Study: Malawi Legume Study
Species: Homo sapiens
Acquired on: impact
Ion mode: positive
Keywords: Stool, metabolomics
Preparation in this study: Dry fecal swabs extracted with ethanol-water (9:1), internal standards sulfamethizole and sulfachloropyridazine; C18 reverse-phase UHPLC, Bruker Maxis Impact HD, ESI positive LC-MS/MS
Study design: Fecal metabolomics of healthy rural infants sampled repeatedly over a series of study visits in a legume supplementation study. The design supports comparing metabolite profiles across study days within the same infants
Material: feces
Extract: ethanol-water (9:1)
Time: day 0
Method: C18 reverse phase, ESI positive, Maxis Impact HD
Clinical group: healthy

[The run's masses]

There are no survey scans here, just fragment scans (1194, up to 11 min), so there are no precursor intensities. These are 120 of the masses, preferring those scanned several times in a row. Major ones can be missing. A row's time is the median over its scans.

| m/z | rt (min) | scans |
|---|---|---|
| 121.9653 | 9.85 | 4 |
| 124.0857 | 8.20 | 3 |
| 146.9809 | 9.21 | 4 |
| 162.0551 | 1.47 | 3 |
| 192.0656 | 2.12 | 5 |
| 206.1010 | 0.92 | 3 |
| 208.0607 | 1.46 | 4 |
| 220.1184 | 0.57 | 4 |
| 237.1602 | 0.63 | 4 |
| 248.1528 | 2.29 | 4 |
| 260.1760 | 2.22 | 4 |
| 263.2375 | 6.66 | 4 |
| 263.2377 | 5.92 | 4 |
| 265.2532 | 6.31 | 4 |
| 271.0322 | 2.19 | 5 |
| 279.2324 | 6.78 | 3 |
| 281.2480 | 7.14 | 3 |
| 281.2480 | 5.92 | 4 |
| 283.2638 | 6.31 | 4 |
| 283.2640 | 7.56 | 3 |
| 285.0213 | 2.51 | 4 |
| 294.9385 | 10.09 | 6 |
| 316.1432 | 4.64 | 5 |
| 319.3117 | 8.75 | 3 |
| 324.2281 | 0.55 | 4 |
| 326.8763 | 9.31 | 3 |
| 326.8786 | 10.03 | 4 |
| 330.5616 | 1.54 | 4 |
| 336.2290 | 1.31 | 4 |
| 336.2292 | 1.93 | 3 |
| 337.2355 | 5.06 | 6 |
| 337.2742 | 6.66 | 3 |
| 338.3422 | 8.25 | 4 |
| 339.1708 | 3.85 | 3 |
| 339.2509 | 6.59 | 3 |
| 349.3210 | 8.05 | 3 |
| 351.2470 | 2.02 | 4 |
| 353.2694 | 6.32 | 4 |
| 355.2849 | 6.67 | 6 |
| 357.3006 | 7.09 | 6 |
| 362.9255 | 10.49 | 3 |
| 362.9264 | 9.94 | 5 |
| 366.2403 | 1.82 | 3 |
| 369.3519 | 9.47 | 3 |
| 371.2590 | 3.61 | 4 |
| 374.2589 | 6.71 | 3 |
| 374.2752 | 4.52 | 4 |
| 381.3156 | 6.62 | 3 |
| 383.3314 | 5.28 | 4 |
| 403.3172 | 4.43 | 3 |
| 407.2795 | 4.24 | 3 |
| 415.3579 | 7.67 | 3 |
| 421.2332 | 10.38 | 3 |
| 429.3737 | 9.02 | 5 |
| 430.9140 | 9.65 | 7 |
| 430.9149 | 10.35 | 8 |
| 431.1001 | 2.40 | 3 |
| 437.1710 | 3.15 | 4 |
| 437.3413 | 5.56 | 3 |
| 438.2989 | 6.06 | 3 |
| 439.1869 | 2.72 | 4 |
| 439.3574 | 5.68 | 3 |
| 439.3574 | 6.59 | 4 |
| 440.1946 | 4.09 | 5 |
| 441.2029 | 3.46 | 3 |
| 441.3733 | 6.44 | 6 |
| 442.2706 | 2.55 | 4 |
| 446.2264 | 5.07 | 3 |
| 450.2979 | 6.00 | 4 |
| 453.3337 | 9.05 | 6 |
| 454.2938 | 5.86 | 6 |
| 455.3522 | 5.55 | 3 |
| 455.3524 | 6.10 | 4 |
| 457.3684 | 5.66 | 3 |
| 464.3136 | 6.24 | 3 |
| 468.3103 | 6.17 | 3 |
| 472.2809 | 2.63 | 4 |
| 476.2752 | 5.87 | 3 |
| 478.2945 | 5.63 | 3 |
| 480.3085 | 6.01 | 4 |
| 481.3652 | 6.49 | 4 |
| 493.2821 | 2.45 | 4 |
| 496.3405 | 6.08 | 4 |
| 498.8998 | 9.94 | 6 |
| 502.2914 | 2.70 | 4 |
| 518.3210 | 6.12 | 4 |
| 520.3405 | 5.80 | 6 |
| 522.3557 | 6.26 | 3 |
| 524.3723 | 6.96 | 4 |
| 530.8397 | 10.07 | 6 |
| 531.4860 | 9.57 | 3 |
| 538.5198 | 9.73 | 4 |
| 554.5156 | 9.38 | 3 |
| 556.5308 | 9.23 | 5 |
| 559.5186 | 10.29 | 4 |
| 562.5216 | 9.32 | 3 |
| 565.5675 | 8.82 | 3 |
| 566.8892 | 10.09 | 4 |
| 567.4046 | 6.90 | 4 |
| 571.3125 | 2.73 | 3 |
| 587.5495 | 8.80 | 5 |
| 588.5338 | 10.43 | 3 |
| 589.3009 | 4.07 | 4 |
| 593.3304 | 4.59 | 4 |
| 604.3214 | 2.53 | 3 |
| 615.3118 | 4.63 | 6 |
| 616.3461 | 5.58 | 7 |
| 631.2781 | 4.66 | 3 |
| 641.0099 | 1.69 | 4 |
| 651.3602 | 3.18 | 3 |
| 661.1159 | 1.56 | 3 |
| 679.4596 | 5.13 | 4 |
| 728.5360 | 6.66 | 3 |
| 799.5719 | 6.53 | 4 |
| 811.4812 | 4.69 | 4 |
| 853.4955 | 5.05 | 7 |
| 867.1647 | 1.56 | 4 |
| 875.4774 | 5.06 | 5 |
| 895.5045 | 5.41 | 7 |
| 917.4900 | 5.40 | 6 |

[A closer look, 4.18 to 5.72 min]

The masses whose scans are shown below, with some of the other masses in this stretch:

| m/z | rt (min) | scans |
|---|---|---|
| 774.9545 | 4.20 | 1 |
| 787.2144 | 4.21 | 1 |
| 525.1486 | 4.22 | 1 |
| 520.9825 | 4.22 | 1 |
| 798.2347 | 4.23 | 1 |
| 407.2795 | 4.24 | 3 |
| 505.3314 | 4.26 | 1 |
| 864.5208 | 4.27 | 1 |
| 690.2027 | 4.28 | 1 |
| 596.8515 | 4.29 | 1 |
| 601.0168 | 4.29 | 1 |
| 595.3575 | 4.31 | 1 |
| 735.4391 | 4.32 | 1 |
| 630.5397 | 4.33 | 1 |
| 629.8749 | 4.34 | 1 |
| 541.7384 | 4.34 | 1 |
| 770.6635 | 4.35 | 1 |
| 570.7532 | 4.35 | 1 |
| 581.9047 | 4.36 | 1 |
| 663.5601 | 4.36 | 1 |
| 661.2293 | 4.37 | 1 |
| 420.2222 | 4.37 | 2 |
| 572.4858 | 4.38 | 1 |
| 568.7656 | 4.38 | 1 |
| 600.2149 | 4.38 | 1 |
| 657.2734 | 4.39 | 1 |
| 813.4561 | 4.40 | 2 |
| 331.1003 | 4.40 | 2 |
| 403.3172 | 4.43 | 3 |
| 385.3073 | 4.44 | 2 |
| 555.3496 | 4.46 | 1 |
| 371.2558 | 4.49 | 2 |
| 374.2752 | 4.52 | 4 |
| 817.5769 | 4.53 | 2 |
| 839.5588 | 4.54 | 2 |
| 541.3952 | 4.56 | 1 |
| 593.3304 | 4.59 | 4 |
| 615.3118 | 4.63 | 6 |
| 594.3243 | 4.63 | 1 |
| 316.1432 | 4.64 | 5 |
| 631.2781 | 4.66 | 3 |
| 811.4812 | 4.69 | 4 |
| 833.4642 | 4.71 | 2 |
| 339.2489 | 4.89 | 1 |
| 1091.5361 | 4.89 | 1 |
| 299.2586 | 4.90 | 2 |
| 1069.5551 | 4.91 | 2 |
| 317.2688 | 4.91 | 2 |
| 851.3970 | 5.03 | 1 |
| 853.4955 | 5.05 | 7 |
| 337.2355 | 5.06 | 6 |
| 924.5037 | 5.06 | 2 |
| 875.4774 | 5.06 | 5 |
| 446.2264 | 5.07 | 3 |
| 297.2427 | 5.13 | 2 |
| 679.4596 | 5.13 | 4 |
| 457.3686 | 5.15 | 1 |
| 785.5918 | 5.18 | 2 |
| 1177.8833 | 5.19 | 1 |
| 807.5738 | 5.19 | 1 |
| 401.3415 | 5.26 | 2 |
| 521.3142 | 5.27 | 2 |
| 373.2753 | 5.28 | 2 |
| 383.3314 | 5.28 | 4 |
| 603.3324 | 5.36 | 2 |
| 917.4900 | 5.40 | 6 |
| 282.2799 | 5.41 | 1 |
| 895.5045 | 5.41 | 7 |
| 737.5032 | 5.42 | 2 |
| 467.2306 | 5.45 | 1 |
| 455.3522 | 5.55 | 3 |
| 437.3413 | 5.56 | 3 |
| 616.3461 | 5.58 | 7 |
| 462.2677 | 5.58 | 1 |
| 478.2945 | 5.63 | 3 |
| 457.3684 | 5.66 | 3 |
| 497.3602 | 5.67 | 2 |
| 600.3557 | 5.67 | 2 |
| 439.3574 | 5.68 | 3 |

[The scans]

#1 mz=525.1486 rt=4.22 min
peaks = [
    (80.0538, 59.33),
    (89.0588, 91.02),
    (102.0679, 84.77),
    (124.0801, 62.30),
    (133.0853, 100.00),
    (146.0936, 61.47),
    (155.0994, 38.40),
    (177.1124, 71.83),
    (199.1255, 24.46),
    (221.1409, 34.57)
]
Fragments with one fitting formula: 89.0588 C4H9O2+. Commonly read as 89.0588 (polyethylene glycol unit), though other structures fit. No formula scored well. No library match.

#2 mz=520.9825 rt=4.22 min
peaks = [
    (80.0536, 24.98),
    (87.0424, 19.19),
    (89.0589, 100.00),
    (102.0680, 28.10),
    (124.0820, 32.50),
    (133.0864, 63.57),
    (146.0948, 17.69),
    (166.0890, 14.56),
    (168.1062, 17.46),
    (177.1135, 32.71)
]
Fragments with one fitting formula: 133.0864 C6H13O3+, 89.0589 C4H9O2+. Commonly read as 133.0864 (polyethylene glycol unit), 89.0589 (polyethylene glycol unit), though other structures fit. No formula scored well. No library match.

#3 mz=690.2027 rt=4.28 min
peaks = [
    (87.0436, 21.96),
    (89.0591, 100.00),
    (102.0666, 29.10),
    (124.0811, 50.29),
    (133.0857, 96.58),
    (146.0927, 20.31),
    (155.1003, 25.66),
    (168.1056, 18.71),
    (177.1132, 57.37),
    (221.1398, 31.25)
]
Fragments with one fitting formula: 133.0857 C6H13O3+, 89.0591 C4H9O2+, 87.0436 C4H7O2+. Commonly read as 133.0857 (polyethylene glycol unit), 89.0591 (polyethylene glycol unit), though other structures fit. No formula scored well. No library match.

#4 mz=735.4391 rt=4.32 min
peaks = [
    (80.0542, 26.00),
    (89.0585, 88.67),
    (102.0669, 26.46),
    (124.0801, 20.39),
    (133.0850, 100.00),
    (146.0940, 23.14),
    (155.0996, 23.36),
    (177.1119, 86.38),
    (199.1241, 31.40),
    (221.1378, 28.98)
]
No formula scored well. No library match.

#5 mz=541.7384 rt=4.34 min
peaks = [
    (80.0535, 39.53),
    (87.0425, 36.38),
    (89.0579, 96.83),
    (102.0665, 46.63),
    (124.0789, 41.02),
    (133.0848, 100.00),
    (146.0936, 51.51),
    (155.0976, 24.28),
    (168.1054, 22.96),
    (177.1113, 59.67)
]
No formula scored well. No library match.

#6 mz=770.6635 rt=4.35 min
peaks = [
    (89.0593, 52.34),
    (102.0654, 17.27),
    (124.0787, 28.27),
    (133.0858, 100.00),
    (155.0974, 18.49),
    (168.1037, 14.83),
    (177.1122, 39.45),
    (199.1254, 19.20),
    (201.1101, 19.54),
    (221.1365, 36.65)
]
Fragments with one fitting formula: 133.0858 C6H13O3+, 102.0654 C3H8N3O+, 89.0593 C4H9O2+. Commonly read as 133.0858 (polyethylene glycol unit), 89.0593 (polyethylene glycol unit), though other structures fit. No formula scored well. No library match.

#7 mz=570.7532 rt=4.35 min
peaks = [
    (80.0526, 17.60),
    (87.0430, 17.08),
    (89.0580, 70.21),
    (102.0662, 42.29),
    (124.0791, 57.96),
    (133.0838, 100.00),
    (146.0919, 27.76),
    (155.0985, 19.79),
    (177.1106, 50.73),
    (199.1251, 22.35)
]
Fragments with one fitting formula: 146.0919 C5H12N3O2+. No formula scored well. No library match.

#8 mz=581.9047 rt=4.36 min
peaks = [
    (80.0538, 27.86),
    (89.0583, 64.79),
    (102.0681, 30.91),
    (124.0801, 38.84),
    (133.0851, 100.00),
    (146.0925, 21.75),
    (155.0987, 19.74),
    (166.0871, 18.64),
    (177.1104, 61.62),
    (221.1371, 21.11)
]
No formula scored well. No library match.

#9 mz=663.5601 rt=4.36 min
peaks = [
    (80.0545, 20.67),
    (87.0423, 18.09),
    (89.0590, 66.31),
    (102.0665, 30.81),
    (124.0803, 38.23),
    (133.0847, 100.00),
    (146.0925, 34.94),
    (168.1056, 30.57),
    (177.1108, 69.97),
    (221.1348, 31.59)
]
Fragments with one fitting formula: 89.0590 C4H9O2+. Commonly read as 89.0590 (polyethylene glycol unit), though other structures fit. No formula scored well. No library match.

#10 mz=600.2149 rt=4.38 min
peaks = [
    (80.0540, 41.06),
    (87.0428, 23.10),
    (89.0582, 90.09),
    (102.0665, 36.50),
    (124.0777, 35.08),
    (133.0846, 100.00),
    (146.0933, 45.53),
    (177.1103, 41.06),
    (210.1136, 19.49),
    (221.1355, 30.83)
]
No formula scored well. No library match.

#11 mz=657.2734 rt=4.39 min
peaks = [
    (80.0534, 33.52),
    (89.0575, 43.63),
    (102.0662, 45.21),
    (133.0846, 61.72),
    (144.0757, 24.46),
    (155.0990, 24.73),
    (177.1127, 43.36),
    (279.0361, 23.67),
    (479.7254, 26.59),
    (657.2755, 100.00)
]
Fragments with one fitting formula: 144.0757 C5H10N3O2+. No formula scored well. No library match.

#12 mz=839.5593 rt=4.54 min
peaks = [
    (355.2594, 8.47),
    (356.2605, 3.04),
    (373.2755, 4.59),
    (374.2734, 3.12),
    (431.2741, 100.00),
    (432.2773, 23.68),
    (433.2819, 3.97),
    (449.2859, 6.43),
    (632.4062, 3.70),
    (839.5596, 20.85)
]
The ion is C48H80NaO10+. Likely class: Steroids and steroid derivatives.
Assigned peaks:
839.5596 precursor
449.2859 C24H42NaO6+
355.2594 C22H36NaO2+

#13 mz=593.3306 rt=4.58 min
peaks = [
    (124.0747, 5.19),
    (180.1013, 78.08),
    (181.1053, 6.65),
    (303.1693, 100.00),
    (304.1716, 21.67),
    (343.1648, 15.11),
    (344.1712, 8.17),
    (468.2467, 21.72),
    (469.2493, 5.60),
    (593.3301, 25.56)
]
Likely formula C33H44N4O6 ([M+H]+, ion C33H45N4O6+). Likely class: Tetrapyrroles and derivatives.
Chance of each structure for C33H44N4O6 [M+H]+:
Urobilinogen, CCC1=C(C)C(Cc2[nH]c(Cc3[nH]c(CC4NC(=O)C(C)=C4CC)c(C)c3CCC(=O)O)c(CCC(=O)O)c2C)NC1=O, p=0.47
CCC1=C(C)C(Cc2[nH]c(Cc3[nH]c(CC4NC(=O)C(CC)=C4C)c(C)c3CCC(=O)O)c(CCC(=O)O)c2C)NC1=O, p=0.14
something else, p=0.39
Assigned peaks:
593.3301 precursor
468.2467 C26H34N3O5+ loss of C7H11NO
343.1648 C19H23N2O4+
303.1693 C17H23N2O3+
180.1013 C10H14NO2+
124.0747 C7H10NO+

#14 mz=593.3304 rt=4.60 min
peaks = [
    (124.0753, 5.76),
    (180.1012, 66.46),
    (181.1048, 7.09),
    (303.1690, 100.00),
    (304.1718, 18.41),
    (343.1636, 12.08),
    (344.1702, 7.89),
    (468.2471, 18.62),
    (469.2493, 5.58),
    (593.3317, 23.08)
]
Likely formula C33H44N4O6 ([M+H]+, ion C33H45N4O6+). Likely class: Tetrapyrroles and derivatives.
Chance of each structure for C33H44N4O6 [M+H]+:
Urobilinogen, CCC1=C(C)C(Cc2[nH]c(Cc3[nH]c(CC4NC(=O)C(C)=C4CC)c(C)c3CCC(=O)O)c(CCC(=O)O)c2C)NC1=O, p=0.47
CCC1=C(C)C(Cc2[nH]c(Cc3[nH]c(CC4NC(=O)C(CC)=C4C)c(C)c3CCC(=O)O)c(CCC(=O)O)c2C)NC1=O, p=0.14
something else, p=0.39
Assigned peaks:
593.3317 precursor
468.2471 C26H34N3O5+ loss of C7H11NO
343.1636 C19H23N2O4+
303.1690 C17H23N2O3+
180.1012 C10H14NO2+
124.0753 C7H10NO+

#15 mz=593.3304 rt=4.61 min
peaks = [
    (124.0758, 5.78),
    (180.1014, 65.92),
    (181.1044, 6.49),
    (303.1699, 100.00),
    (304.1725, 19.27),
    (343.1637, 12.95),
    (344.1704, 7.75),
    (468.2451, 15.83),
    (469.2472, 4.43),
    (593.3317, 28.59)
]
Likely formula C33H44N4O6 ([M+H]+, ion C33H45N4O6+).
Chance of each structure for C33H44N4O6 [M+H]+:
Urobilinogen, CCC1=C(C)C(Cc2[nH]c(Cc3[nH]c(CC4NC(=O)C(C)=C4CC)c(C)c3CCC(=O)O)c(CCC(=O)O)c2C)NC1=O, p=0.47
CCC1=C(C)C(Cc2[nH]c(Cc3[nH]c(CC4NC(=O)C(CC)=C4C)c(C)c3CCC(=O)O)c(CCC(=O)O)c2C)NC1=O, p=0.14
something else, p=0.39
Assigned peaks:
593.3317 precursor
343.1637 C19H23N2O4+
303.1699 C17H23N2O3+
180.1014 C10H14NO2+
124.0758 C7H10NO+

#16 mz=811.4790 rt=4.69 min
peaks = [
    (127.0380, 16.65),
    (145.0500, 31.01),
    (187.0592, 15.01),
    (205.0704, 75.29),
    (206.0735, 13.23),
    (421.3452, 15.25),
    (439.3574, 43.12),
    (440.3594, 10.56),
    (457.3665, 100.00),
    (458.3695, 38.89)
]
Likely formula C43H70O14 ([M+H]+, ion C43H71O14+). Likely class: Prenol lipids.
Assigned peaks:
457.3665 C30H49O3+
439.3574 C30H47O2+
421.3452 C30H45O+
205.0704 C8H13O6+
187.0592 C8H11O5+
145.0500 C6H9O4+
127.0380 C6H7O3+

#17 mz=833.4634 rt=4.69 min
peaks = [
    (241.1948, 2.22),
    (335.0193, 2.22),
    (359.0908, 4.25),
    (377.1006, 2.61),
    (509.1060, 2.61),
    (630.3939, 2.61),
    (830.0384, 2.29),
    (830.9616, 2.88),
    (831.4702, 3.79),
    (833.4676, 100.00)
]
Comes out with scan 16, and the two masses fit one molecule, C43H70O14, as [M+H]+ there and [M+Na]+ here. That would make the ion C43H70NaO14+.

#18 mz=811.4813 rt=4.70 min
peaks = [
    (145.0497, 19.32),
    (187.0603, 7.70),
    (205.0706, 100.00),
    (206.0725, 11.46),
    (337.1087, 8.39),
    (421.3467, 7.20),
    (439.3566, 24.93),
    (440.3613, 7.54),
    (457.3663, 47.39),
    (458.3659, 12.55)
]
Likely formula C43H70O14 ([M+H]+, ion C43H71O14+). Likely class: Prenol lipids.
Assigned peaks:
457.3663 C30H49O3+
439.3566 C30H47O2+
421.3467 C30H45O+
205.0706 C8H13O6+
187.0603 C8H11O5+
145.0497 C6H9O4+

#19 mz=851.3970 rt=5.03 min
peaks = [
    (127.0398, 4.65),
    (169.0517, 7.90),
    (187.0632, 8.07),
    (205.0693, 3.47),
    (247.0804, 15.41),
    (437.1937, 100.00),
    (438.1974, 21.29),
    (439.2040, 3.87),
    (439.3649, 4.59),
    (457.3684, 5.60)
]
The ion is C48H60NaO12+.
Assigned peaks:
457.3684 C30H49O3+
247.0804 C10H15O7+

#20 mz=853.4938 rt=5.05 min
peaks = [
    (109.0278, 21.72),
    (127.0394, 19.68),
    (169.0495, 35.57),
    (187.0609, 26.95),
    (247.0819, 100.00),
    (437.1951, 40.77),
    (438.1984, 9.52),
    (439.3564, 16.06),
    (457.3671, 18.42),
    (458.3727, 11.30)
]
Likely formula C45H72O15 ([M+H]+, ion C45H73O15+).
Assigned peaks:
458.3727 C30H50O3+•
457.3671 C30H49O3+
439.3564 C30H47O2+
437.1951 C26H29O6+
247.0819 C10H15O7+
169.0495 C8H9O4+
127.0394 C6H7O3+
109.0278 C6H5O2+

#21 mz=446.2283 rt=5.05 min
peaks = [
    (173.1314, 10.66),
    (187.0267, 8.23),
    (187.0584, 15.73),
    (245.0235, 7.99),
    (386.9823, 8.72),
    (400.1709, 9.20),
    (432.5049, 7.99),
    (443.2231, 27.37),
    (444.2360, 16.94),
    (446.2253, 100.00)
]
Fragments with one fitting formula: 173.1314 C13H17+. No formula scored well. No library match.

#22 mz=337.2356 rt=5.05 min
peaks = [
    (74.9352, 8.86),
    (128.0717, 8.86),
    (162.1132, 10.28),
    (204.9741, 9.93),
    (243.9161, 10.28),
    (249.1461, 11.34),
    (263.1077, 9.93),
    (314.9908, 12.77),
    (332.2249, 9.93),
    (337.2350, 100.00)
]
Tentative composition C20H33O4+. A better scan would help confirm this.

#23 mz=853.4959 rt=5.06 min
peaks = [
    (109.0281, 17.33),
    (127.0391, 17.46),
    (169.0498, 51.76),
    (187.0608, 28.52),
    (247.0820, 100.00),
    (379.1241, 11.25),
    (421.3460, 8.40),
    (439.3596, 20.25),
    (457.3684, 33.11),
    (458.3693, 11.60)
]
Likely formula C45H72O15 ([M+H]+, ion C45H73O15+).
Assigned peaks:
457.3684 C30H49O3+
421.3460 C30H45O+
379.1241 C15H23O11+
247.0820 C10H15O7+
169.0498 C8H9O4+
127.0391 C6H7O3+
109.0281 C6H5O2+

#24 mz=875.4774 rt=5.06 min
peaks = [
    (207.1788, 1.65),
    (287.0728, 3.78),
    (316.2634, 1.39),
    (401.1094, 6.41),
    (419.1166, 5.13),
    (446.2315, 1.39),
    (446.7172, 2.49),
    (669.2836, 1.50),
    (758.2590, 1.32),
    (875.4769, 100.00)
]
Comes out with scan 20, and together they fit one molecule, C45H72O15, as [M+H]+ there and [M+Na]+ here. So this ion is probably C45H72NaO15+.

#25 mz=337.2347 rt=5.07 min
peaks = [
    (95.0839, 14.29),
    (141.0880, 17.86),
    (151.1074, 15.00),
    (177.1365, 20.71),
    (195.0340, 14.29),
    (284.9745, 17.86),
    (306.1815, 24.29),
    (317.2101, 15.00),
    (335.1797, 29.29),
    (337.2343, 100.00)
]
Tentative composition C18H34NaO4+. This ion alone may not settle the call.

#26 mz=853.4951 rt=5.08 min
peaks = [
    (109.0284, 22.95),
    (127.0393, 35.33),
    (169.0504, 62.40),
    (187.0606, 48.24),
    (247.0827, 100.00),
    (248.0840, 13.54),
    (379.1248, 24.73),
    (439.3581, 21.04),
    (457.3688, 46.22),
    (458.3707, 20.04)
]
Likely formula C45H72O15 ([M+H]+, ion C45H73O15+).

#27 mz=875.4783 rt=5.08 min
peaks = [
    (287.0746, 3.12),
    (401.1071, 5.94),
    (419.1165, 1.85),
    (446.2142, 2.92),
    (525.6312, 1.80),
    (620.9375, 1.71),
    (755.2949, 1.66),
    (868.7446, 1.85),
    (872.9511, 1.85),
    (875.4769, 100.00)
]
Appears at about the same time as scan 20, and the two masses fit one molecule, C45H72O15, as [M+H]+ there and [M+Na]+ here. So this ion is probably C45H72NaO15+.

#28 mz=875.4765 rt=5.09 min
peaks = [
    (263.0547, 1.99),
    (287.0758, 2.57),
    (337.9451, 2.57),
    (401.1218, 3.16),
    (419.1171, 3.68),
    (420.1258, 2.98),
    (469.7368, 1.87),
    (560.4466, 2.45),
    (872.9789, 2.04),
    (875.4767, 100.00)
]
Comes out with scan 20, and the two masses fit one molecule, C45H72O15, as [M+H]+ there and [M+Na]+ here. The ion is then C45H72NaO15+.

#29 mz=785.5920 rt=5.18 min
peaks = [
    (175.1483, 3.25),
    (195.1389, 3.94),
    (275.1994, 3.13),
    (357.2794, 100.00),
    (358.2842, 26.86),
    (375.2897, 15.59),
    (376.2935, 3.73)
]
The ion is C48H81O8+. Likely class: Steroids and steroid derivatives.
Assigned peaks:
375.2897 C24H39O3+
357.2794 C24H37O2+

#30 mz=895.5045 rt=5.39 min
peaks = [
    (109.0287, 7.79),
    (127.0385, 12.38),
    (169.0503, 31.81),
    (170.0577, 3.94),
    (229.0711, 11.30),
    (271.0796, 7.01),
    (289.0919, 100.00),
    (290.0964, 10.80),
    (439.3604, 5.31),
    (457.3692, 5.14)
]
The ion is C47H75O16+.
Assigned peaks:
457.3692 C30H49O3+
289.0919 C12H17O8+
271.0796 C12H15O7+
229.0711 C10H13O6+
127.0385 C6H7O3+
109.0287 C6H5O2+

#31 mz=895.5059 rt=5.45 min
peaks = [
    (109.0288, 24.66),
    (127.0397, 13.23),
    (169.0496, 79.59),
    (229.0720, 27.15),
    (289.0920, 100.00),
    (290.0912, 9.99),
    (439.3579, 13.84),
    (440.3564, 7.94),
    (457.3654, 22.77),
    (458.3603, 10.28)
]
The ion is C47H75O16+.
Assigned peaks:
457.3654 C30H49O3+
439.3579 C30H47O2+
289.0920 C12H17O8+
169.0496 C8H9O4+
127.0397 C6H7O3+
109.0288 C6H5O2+

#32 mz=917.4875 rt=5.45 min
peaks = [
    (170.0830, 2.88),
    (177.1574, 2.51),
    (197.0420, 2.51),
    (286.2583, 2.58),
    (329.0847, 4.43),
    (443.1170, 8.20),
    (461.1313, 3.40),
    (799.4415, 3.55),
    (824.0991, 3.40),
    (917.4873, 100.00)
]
The ion is C47H74NaO16+.
Assigned peaks:
917.4873 precursor
197.0420 C7H10NaO5+

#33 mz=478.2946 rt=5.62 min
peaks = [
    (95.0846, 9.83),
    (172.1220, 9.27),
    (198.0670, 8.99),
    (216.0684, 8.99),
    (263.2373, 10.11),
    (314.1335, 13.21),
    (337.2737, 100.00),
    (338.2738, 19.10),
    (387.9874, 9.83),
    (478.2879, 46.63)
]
Lipid: LPE 18:2 (C23H44NO7P, [M+H]+).
Assigned peaks:
478.2879 precursor
337.2737 C21H37O3+ loss of C2H8NO4P
263.2373 C18H31O+
95.0846 C7H11+

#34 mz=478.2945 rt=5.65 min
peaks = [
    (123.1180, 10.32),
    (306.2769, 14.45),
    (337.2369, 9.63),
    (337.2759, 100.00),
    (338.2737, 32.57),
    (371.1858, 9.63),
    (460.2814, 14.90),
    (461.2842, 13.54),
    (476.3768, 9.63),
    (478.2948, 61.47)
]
[M+H]+ of LPE 18:2, C23H44NO7P (rule-based lipid annotation).
Assigned peaks:
478.2948 precursor
460.2814 C23H43NO6P+ loss of H2O
337.2369 C20H33O4+

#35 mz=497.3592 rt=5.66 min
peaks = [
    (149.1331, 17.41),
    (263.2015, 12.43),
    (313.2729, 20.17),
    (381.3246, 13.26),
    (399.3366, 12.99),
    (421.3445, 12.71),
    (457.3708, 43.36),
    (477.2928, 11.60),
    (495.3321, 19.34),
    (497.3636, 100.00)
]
No formula scored well. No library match.

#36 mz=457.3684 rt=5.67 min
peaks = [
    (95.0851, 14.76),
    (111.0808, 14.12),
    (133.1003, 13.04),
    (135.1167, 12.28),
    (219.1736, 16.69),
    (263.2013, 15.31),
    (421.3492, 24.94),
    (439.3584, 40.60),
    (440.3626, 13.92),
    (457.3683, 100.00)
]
Likely formula C30H48O3 ([M+H]+, ion C30H49O3+).
Assigned peaks:
457.3683 precursor
439.3584 C30H47O2+ loss of H2O
263.2013 C17H27O2+ loss of C13H22O
219.1736 C15H23O+
135.1167 C10H15+
133.1003 C10H13+
111.0808 C7H11O+
95.0851 C7H11+

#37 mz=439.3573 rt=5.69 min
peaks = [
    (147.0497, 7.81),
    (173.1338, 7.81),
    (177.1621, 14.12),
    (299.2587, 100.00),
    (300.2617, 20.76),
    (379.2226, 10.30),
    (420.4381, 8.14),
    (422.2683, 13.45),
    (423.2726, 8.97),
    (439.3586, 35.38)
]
Tentative composition C30H47O2+. A better scan would help confirm this. Much of the strong signal is not assigned to this ion.

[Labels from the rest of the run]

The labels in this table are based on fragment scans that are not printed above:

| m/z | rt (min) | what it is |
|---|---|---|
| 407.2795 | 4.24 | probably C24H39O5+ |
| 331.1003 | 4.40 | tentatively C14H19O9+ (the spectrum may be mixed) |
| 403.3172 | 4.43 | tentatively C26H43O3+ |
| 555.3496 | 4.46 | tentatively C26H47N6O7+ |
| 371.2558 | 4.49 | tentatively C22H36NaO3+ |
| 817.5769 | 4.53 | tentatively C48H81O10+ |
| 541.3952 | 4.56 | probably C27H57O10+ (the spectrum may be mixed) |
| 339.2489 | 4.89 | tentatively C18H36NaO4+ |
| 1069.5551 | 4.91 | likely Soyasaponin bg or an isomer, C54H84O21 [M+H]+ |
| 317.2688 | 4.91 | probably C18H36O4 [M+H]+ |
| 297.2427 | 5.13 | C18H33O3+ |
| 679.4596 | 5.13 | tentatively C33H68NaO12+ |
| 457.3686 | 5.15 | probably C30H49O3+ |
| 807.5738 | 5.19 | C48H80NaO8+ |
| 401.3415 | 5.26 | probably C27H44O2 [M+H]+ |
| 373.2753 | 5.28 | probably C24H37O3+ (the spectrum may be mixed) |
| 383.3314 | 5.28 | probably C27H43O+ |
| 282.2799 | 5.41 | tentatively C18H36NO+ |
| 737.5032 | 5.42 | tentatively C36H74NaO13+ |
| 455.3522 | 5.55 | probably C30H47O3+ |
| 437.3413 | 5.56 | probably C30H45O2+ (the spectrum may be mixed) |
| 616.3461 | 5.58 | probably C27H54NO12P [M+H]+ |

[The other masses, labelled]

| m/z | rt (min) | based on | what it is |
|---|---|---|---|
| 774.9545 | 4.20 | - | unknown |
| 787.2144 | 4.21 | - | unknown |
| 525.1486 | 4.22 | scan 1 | unknown |
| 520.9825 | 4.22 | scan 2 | unknown |
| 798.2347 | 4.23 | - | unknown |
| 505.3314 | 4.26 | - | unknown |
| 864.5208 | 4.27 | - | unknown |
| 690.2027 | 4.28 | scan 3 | unknown |
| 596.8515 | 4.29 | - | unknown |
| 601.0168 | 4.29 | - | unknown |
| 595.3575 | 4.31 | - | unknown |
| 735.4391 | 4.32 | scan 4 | unknown |
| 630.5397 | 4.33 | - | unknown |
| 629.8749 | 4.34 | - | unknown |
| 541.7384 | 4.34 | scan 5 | unknown |
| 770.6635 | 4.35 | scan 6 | unknown |
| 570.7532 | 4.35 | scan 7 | unknown |
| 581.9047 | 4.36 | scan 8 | unknown |
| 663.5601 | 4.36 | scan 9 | unknown |
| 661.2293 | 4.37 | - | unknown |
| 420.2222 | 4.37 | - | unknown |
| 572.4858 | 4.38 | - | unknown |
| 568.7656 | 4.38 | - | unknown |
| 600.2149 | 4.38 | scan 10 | unknown |
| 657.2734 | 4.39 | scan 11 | unknown |
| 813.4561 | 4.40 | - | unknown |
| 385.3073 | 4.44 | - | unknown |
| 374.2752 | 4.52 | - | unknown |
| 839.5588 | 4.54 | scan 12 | C48H80NaO10+ |
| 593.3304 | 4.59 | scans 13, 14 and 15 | probably C33H44N4O6 [M+H]+ |
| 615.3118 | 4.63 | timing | probably [M+Na]+ of the molecule that gives 593.3304 (C33H44N4O6) |
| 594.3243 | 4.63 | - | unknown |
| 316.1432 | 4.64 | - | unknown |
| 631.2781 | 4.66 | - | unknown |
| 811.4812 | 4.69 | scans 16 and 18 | probably C43H70O14 [M+H]+ |
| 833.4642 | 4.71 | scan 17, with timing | probably [M+Na]+ of the molecule that gives 811.4812 (C43H70O14) |
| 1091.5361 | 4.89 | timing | probably [M+Na]+ of the molecule that gives 1069.5551 (likely Soyasaponin bg or an isomer) |
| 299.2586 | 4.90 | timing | probably [M+H-H2O]+ of the molecule that gives 317.2688 (C18H36O4) |
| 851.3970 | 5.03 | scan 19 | C48H60NaO12+ |
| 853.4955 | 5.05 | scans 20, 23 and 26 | probably C45H72O15 [M+H]+ |
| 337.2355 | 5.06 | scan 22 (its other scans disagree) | tentatively C20H33O4+ |
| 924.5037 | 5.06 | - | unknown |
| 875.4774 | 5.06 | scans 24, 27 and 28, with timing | probably [M+Na]+ of the molecule that gives 853.4955 (C45H72O15) |
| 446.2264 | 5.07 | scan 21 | unknown |
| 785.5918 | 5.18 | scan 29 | C48H81O8+ |
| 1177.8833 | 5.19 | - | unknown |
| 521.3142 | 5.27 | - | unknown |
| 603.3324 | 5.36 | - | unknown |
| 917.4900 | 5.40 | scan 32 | C47H74NaO16+ |
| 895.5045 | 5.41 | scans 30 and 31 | C47H75O16+ |
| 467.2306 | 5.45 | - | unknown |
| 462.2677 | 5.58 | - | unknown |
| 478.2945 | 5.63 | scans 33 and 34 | LPE 18:2, C23H44NO7P [M+H]+ |
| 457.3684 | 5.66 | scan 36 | probably C30H48O3 [M+H]+ |
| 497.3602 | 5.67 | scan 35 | unknown |
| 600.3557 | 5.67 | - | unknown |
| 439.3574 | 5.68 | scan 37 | tentatively C30H47O2+ (the spectrum may be mixed) |

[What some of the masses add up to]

- At 4.59 min, 2 masses probably come from one molecule, C33H44N4O6: 593.3304 [M+H]+ and 615.3118 [M+Na]+.
- At 4.69 min, 2 masses probably come from one molecule, C43H70O14: 811.4812 [M+H]+ and 833.4642 [M+Na]+.
- At 4.91 min, 2 masses probably come from one molecule, likely Soyasaponin bg or an isomer (C54H84O21): 1069.5551 [M+H]+ and 1091.5361 [M+Na]+.
- At 4.91 min, 2 masses probably come from one molecule, C18H36O4: 317.2688 [M+H]+ and 299.2586 [M+H-H2O]+.
- At 5.05 min, 2 masses probably come from one molecule, C45H72O15: 853.4955 [M+H]+ and 875.4774 [M+Na]+.